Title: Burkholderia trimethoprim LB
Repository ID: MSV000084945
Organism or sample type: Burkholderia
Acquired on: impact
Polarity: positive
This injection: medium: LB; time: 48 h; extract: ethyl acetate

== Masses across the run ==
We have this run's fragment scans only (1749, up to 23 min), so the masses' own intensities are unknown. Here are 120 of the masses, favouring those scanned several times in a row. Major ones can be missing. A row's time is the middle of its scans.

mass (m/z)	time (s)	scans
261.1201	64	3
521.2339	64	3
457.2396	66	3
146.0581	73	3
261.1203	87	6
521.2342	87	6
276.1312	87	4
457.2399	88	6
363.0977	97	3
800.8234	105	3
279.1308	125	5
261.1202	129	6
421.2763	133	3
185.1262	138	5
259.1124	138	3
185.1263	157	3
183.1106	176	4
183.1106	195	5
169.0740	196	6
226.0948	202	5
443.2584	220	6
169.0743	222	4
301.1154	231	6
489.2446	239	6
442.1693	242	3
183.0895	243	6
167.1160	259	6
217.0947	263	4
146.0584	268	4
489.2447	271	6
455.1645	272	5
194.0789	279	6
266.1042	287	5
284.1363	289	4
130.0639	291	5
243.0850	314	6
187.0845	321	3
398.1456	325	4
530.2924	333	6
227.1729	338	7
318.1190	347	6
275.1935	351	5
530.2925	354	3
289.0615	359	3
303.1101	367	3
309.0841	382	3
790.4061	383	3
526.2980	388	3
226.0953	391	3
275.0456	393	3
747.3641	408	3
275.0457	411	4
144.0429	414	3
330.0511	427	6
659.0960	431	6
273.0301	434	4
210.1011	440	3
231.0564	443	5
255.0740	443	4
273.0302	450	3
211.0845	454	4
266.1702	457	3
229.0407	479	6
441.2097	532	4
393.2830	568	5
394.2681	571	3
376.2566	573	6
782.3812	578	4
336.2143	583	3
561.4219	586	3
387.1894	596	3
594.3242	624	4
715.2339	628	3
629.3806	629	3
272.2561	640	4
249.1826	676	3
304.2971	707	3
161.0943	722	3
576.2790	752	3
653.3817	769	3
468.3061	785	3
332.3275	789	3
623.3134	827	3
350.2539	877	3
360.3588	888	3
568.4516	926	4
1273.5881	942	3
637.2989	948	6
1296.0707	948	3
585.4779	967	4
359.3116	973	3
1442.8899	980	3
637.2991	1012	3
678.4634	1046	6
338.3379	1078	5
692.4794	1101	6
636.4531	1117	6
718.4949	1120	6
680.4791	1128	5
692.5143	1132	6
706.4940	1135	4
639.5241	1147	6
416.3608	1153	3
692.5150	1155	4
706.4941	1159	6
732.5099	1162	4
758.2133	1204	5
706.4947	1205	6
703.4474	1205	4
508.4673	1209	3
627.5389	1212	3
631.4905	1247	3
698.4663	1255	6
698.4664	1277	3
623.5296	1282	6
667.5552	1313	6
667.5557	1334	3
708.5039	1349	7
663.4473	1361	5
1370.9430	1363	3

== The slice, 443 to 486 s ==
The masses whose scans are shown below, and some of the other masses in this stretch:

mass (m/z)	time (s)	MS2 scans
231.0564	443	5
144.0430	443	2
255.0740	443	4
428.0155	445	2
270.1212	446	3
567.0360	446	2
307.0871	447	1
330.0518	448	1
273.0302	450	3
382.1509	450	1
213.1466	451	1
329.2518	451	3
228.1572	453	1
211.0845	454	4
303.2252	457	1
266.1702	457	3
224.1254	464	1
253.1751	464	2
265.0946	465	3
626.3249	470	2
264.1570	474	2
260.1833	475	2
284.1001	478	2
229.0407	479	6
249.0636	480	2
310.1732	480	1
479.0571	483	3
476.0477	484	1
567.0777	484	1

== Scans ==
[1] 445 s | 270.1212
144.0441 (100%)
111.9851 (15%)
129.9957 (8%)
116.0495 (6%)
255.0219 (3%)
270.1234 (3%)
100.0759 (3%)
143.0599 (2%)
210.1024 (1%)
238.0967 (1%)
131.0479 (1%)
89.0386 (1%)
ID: Tentative composition C15H16N3O2+.
Possible structures for C15H15N3O2 [M+H]+ (probability): COC1(c2noc(-c3ccc(C#N)cc3C)n2)CCC1 0.06; COC(c1noc(-c2ccc(C#N)cc2C)n1)C1CC1 0.04; something else 0.90
Peak assignments: 116.0495 C8H6N+; 144.0441 C9H6NO+; 270.1234 precursor

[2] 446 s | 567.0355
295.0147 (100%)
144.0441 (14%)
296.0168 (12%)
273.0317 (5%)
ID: Tentatively Indolokine A5, O=C(O)c1csc(C(=O)c2c[nH]c3ccccc23)n1 (C13H8N2O3S, [2M+Na]+). Likely class: Indoles and derivatives. This ion alone may not settle the call.
Peak assignments: 144.0441 C9H6NO+

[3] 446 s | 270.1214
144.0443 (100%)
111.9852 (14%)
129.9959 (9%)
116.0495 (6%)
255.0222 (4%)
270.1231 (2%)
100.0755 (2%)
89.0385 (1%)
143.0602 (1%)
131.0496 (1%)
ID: Tentative composition C15H16N3O2+.
Possible structures for C15H15N3O2 [M+H]+ (probability): COC1(c2noc(-c3ccc(C#N)cc3C)n2)CCC1 0.06; COC(c1noc(-c2ccc(C#N)cc2C)n1)C1CC1 0.04; something else 0.90
Peak assignments: 116.0495 C8H6N+; 144.0443 C9H6NO+; 270.1231 precursor

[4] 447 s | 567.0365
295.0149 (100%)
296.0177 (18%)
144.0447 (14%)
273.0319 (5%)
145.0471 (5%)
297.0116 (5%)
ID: Tentatively Indolokine A5, O=C(O)c1csc(C(=O)c2c[nH]c3ccccc23)n1 (C13H8N2O3S, [2M+Na]+). This ion alone may not settle the call.

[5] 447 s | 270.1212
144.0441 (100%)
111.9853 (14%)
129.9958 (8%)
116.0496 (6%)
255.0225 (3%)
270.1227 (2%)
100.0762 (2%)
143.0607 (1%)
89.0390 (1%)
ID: Tentative composition C15H16N3O2+.
Possible structures for C15H15N3O2 [M+H]+ (probability): COC1(c2noc(-c3ccc(C#N)cc3C)n2)CCC1 0.06; COC(c1noc(-c2ccc(C#N)cc2C)n1)C1CC1 0.04; something else 0.90
Peak assignments: 116.0496 C8H6N+; 144.0441 C9H6NO+; 270.1227 precursor

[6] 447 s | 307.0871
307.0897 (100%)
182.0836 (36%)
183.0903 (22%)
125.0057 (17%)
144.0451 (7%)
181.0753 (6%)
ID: Tentative composition C18H15N2OS+.
Peak assignments: 125.0057 C6H5OS+; 144.0451 C9H6NO+; 181.0753 C12H9N2+; 182.0836 C12H10N2+•; 307.0897 precursor

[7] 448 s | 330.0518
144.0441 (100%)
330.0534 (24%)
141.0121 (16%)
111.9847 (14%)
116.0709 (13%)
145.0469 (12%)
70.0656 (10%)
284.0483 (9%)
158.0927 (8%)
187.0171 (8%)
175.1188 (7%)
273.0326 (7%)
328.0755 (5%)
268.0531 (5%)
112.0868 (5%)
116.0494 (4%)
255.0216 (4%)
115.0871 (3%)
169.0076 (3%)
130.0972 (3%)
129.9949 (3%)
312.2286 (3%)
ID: Likely Indolokine A3, O=C(O)CNC(=O)c1csc(C(=O)c2c[nH]c3ccccc23)n1 (C15H11N3O4S, [M+H]+). Likely class: Carboxylic acids and derivatives.
Possible structures for C15H11N3O4S [M+H]+ (probability): Indolokine A3, O=C(O)CNC(=O)c1csc(C(=O)c2c[nH]c3ccccc23)n1 0.77; something else 0.23
Peak assignments: 111.9847 C4H2NOS+; 141.0121 C5H5N2OS+; 144.0441 C9H6NO+; 268.0531 C14H10N3OS+; 273.0326 C13H9N2O3S+; 284.0483 C14H10N3O2S+; 330.0534 precursor

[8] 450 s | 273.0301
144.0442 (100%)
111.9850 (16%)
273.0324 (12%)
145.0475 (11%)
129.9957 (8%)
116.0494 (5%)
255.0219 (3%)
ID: Appears at about the same time as scan 2, and the two masses fit one molecule, C13H8N2O3S, as [2M+Na]+ there and [M+H]+ here. Likely Indolokine A5, O=C(O)c1csc(C(=O)c2c[nH]c3ccccc23)n1 (C13H8N2O3S, [M+H]+). Likely class: Indoles and derivatives.
Possible structures for C13H8N2O3S [M+H]+ (probability): Indolokine A5, O=C(O)c1csc(C(=O)c2c[nH]c3ccccc23)n1 0.74; 1H-indole-3-carbonyl 1,3-thiazole-4-carboxylate, O=C(OC(=O)c1c[nH]c2ccccc12)c1cscn1 0.03; something else 0.23
Peak assignments: 111.9850 C4H2NOS+; 116.0494 C8H6N+; 129.9957 C4H4NO2S+; 144.0442 C9H6NO+; 273.0324 precursor

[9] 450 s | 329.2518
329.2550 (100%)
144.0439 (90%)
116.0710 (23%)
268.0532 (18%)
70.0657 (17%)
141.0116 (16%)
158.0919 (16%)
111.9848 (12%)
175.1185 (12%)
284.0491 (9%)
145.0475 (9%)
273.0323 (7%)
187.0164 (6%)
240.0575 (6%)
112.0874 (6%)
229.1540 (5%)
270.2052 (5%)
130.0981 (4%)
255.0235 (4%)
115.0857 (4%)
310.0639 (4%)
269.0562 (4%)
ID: C16H33N4O3+; most likely C16H32N4O3 as [M+H]+. No structure assigned. Likely class: Carboxylic acids and derivatives.
Possible structures for C16H32N4O3 [M+H]+ (probability): C10:0 N-Acyl Arginine, CCCCCCCCCC(=O)NC(CCCNC(=N)N)C(=O)O (in silico) 0.13; something else 0.87
Peak assignments: 70.0657 C4H8N+; 112.0874 C5H10N3+; 115.0857 C5H11N2O+; 116.0710 C5H10NO2+; 130.0981 C5H12N3O+; 144.0439 C9H6NO+; 158.0919 C6H12N3O2+; 175.1185 C6H15N4O2+; 229.1540 C11H21N2O3+; 270.2052 C15H28NO3+; 329.2550 precursor

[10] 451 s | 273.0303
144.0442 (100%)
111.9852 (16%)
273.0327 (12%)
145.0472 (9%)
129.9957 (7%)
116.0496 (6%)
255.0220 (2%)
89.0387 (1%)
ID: Elutes with scan 2, and together they fit one molecule, C13H8N2O3S, as [2M+Na]+ there and [M+H]+ here. Likely Indolokine A5, O=C(O)c1csc(C(=O)c2c[nH]c3ccccc23)n1 (C13H8N2O3S, [M+H]+). Likely class: Indoles and derivatives.
Possible structures for C13H8N2O3S [M+H]+ (probability): Indolokine A5, O=C(O)c1csc(C(=O)c2c[nH]c3ccccc23)n1 0.74; 1H-indole-3-carbonyl 1,3-thiazole-4-carboxylate, O=C(OC(=O)c1c[nH]c2ccccc12)c1cscn1 0.03; something else 0.23
Peak assignments: 111.9852 C4H2NOS+; 116.0496 C8H6N+; 129.9957 C4H4NO2S+; 144.0442 C9H6NO+; 273.0327 precursor

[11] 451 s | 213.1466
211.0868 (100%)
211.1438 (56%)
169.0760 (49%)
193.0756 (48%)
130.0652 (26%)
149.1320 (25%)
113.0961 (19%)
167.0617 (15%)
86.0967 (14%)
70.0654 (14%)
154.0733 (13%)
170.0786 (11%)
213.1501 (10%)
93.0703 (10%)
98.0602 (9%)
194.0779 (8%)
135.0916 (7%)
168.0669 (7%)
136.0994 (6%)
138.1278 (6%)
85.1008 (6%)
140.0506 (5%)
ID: Losses from the precursor: CH2O2 + H2O to 149.1320. Small ions: 149.1320 C11H17+, 138.1278 C9H16N+, 113.0961 C7H13O+, 85.1008 C6H13+.

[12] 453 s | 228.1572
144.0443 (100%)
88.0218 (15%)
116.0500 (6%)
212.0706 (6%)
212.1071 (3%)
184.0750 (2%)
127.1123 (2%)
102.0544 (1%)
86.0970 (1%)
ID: Tentative composition C12H22NO3+. Much of the strong signal is not assigned to this ion.

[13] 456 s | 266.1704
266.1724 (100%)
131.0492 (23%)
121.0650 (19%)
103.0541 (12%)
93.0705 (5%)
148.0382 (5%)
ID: C13H25NNaO3+; most likely C13H25NO3 as [M+Na]+. No structure assigned. This ion alone may not settle the call.
Peak assignments: 93.0705 C7H9+; 103.0541 C8H7+; 121.0650 C8H9O+; 266.1724 precursor

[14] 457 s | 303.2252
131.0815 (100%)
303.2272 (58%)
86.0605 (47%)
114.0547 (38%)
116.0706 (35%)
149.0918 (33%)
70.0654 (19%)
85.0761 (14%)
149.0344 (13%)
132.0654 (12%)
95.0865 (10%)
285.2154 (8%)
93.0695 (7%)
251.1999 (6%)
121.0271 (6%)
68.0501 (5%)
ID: C15H31N2O4+; most likely C15H30N2O4 as [M+H]+. No structure assigned.
Peak assignments: 68.0501 C4H6N+; 70.0654 C4H8N+; 85.0761 C4H9N2+; 86.0605 C4H8NO+; 93.0695 C7H9+; 114.0547 C5H8NO2+; 116.0706 C5H10NO2+; 131.0815 C5H11N2O2+; 132.0654 C5H10NO3+; 149.0918 C5H13N2O3+; 303.2272 precursor

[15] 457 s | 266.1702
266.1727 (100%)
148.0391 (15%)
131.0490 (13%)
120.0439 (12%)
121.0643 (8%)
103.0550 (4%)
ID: The ion is C13H25NNaO3+. This ion alone may not settle the call.

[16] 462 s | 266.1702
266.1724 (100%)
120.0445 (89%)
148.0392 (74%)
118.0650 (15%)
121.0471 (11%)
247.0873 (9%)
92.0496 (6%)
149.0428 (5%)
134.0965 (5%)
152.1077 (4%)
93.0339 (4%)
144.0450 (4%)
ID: The ion is C13H25NNaO3+. This ion alone may not settle the call.

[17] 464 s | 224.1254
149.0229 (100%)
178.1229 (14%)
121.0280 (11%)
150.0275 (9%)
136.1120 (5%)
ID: Tentative formulas, best first: C12H18NO3+, score 0.12. Losses from the precursor: CH2O2 to 178.1229.

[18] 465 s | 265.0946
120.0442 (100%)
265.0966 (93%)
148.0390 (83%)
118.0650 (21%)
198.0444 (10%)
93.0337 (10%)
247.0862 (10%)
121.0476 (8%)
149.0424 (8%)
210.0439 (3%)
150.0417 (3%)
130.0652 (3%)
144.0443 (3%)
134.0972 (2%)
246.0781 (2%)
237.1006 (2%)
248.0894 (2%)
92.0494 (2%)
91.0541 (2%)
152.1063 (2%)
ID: C16H13N2O2+; most likely C16H12N2O2 as [M+H]+. No structure assigned.
Possible structures for C16H12N2O2 [M+H]+ (probability): O=C1Nc2ccccc2C(=O)N2c3ccccc3CC12 0.45; 2-hydroxy-2-(1H-indol-3-yl)-1H-indol-3-one, O=C1c2ccccc2NC1(O)c1c[nH]c2ccccc12 0.04; something else 0.51
Peak assignments: 93.0337 C6H5O+; 118.0650 C8H8N+; 120.0442 C7H6NO+; 148.0390 C8H6NO2+; 247.0862 C16H11N2O+; 265.0966 precursor

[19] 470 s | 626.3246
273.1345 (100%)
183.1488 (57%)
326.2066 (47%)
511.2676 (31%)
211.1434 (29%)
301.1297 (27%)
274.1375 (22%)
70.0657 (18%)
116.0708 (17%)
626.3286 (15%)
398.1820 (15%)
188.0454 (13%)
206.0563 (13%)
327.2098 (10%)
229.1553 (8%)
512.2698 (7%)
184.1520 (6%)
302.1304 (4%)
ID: C31H44N7O7+; most likely C31H43N7O7 as [M+H]+. No structure assigned.
Peak assignments: 70.0657 C4H8N+; 116.0708 C5H10NO2+; 183.1488 C10H19N2O+; 188.0454 C9H6N3O2+; 206.0563 C9H8N3O3+; 211.1434 C11H19N2O2+; 229.1553 C11H21N2O3+; 301.1297 C15H17N4O3+; 326.2066 C16H28N3O4+; 398.1820 C20H24N5O4+; 626.3286 precursor

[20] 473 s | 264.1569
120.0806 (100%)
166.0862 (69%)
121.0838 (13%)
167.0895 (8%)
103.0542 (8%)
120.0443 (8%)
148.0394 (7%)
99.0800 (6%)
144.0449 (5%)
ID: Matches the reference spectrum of Phe-C6:0. Formula C15H21NO3, ion [M+H]+, structure CCCCCC(=O)NC(Cc1ccccc1)C(=O)O.
Peak assignments: 99.0800 C6H11O+; 103.0542 C8H7+; 120.0806 C8H10N+ phenylalanine immonium; 166.0862 C9H12NO2+

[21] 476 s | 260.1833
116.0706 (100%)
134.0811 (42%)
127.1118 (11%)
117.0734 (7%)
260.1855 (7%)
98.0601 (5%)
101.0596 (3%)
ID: The ion is C13H26NO4+.
Peak assignments: 98.0601 C5H8NO+; 116.0706 C5H10NO2+; 127.1118 C8H15O+; 134.0811 C5H12NO3+; 260.1855 precursor

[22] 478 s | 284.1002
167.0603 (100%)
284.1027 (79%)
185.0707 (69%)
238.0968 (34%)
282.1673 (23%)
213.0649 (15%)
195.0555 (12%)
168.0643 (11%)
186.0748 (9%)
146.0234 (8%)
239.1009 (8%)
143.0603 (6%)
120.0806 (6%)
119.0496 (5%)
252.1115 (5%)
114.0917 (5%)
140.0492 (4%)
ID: Tentatively 2-(9H-pyrido[3,4-b]indole-3-carbonylamino)propanoic acid, CC(NC(=O)c1cc2c(cn1)[nH]c1ccccc12)C(=O)O (C15H13N3O3, [M+H]+). Likely class: Indoles and derivatives.
Possible structures for C15H13N3O3 [M+H]+ (probability): 2-(9H-pyrido[3,4-b]indole-3-carbonylamino)propanoic acid, CC(NC(=O)c1cc2c(cn1)[nH]c1ccccc12)C(=O)O 0.50; CC(NC(=O)c1nccc2c1[nH]c1ccccc12)C(=O)O (in silico) 0.08; something else 0.42
Peak assignments: 119.0496 C8H7O+; 120.0806 C8H10N+; 140.0492 C10H6N+; 143.0603 C9H7N2+; 167.0603 C11H7N2+; 185.0707 C11H9N2O+; 195.0555 C12H7N2O+; 213.0649 C12H9N2O2+; 238.0968 C14H12N3O+; 284.1027 precursor

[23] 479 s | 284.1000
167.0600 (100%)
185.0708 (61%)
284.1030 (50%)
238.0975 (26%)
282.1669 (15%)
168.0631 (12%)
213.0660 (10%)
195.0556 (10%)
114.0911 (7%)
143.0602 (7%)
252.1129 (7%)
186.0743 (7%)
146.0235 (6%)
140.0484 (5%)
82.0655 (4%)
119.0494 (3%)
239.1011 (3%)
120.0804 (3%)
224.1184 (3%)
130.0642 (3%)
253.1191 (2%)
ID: C15H14N3O3+; most likely C15H13N3O3 as [M+H]+. No structure assigned. Likely class: Indoles and derivatives.
Possible structures for C15H13N3O3 [M+H]+ (probability): 2-(9H-pyrido[3,4-b]indole-3-carbonylamino)propanoic acid, CC(NC(=O)c1cc2c(cn1)[nH]c1ccccc12)C(=O)O 0.51; CC(NC(=O)c1nccc2c1[nH]c1ccccc12)C(=O)O (in silico) 0.08; something else 0.41
Peak assignments: 143.0602 C9H7N2+; 167.0600 C11H7N2+; 185.0708 C11H9N2O+; 195.0556 C12H7N2O+; 213.0660 C12H9N2O2+; 238.0975 C14H12N3O+; 284.1030 precursor

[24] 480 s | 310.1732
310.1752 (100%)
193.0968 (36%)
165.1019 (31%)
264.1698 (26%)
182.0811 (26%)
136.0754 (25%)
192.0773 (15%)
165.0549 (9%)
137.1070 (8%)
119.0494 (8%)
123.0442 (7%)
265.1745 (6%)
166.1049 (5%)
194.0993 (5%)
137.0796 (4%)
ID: C15H24N3O4+; most likely C15H23N3O4 as [M+H]+. No structure assigned. Likely class: Carboxylic acids and derivatives. A better scan would help confirm this.
Peak assignments: 119.0494 C8H7O+; 123.0442 C7H7O2+; 136.0754 C8H10NO+; 137.1070 C8H13N2+; 165.0549 C9H9O3+; 165.1019 C9H13N2O+; 182.0811 C9H12NO3+; 192.0773 C9H10N3O2+; 193.0968 C10H13N2O2+; 264.1698 C14H22N3O2+; 310.1752 precursor

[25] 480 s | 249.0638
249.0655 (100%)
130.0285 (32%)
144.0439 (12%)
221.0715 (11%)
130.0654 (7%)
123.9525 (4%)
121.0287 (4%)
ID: Best structure, with high confidence: Tryptanthrin, O=C1c2ccccc2-n2c1nc1ccccc1c2=O (C15H8N2O2, [M+H]+). Likely class: Diazanaphthalenes.
Possible structures for C15H8N2O2 [M+H]+ (probability): Tryptanthrin, O=C1c2ccccc2-n2c1nc1ccccc1c2=O 0.91; something else 0.09
Peak assignments: 121.0287 C7H5O2+; 144.0439 C9H6NO+; 221.0715 C14H9N2O+; 249.0655 precursor

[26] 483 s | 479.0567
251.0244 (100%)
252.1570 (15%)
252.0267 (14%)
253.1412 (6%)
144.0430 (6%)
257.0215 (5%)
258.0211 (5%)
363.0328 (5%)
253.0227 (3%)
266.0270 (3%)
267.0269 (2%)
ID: Tentative composition C24H16N4NaO2S2+. This ion alone may not settle the call.

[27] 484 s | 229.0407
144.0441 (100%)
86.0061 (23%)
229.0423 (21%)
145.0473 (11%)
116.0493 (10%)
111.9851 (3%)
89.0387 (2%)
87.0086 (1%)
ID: The ion is C12H9N2OS+. Likely class: Indoles and derivatives.
Peak assignments: 86.0061 C3H4NS+; 116.0493 C8H6N+; 144.0441 C9H6NO+; 229.0423 precursor

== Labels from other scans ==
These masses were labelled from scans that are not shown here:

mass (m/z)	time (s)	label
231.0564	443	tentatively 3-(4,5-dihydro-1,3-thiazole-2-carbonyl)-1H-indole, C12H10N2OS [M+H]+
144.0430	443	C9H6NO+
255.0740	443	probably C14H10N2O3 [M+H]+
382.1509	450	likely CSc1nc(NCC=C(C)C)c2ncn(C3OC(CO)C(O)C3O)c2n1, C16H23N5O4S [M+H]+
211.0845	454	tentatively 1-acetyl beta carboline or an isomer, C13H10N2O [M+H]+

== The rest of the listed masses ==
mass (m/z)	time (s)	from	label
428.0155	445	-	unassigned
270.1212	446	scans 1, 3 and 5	tentatively C15H16N3O2+
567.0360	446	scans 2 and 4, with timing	probably [2M+Na]+ of the molecule that gives 273.0302 (likely Indolokine A5)
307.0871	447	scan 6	tentatively C18H15N2OS+
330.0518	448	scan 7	likely Indolokine A3, C15H11N3O4S [M+H]+
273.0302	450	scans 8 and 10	likely Indolokine A5, C13H8N2O3S [M+H]+
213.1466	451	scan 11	unassigned
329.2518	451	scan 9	probably C16H32N4O3 [M+H]+
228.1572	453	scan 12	tentatively C12H22NO3+ (the spectrum may be mixed)
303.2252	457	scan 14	probably C15H30N2O4 [M+H]+
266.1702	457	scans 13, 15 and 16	probably C13H25NO3 [M+Na]+
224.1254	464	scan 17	unassigned
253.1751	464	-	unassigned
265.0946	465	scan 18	probably C16H12N2O2 [M+H]+
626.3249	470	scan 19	probably C31H43N7O7 [M+H]+
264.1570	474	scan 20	putatively Phe-C6:0, C15H21NO3 [M+H]+
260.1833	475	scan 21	C13H26NO4+
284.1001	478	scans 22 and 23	tentatively 2-(9H-pyrido[3,4-b]indole-3-carbonylamino)propanoic acid, C15H13N3O3 [M+H]+
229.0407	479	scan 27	C12H9N2OS+
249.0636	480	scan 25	Tryptanthrin, C15H8N2O2 [M+H]+
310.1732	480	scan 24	probably C15H23N3O4 [M+H]+
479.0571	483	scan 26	tentatively C24H16N4NaO2S2+
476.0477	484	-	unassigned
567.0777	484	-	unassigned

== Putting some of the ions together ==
- At 450 s, 2 masses probably come from one molecule, likely Indolokine A5 (C13H8N2O3S): 273.0302 [M+H]+ and 567.0360 [2M+Na]+.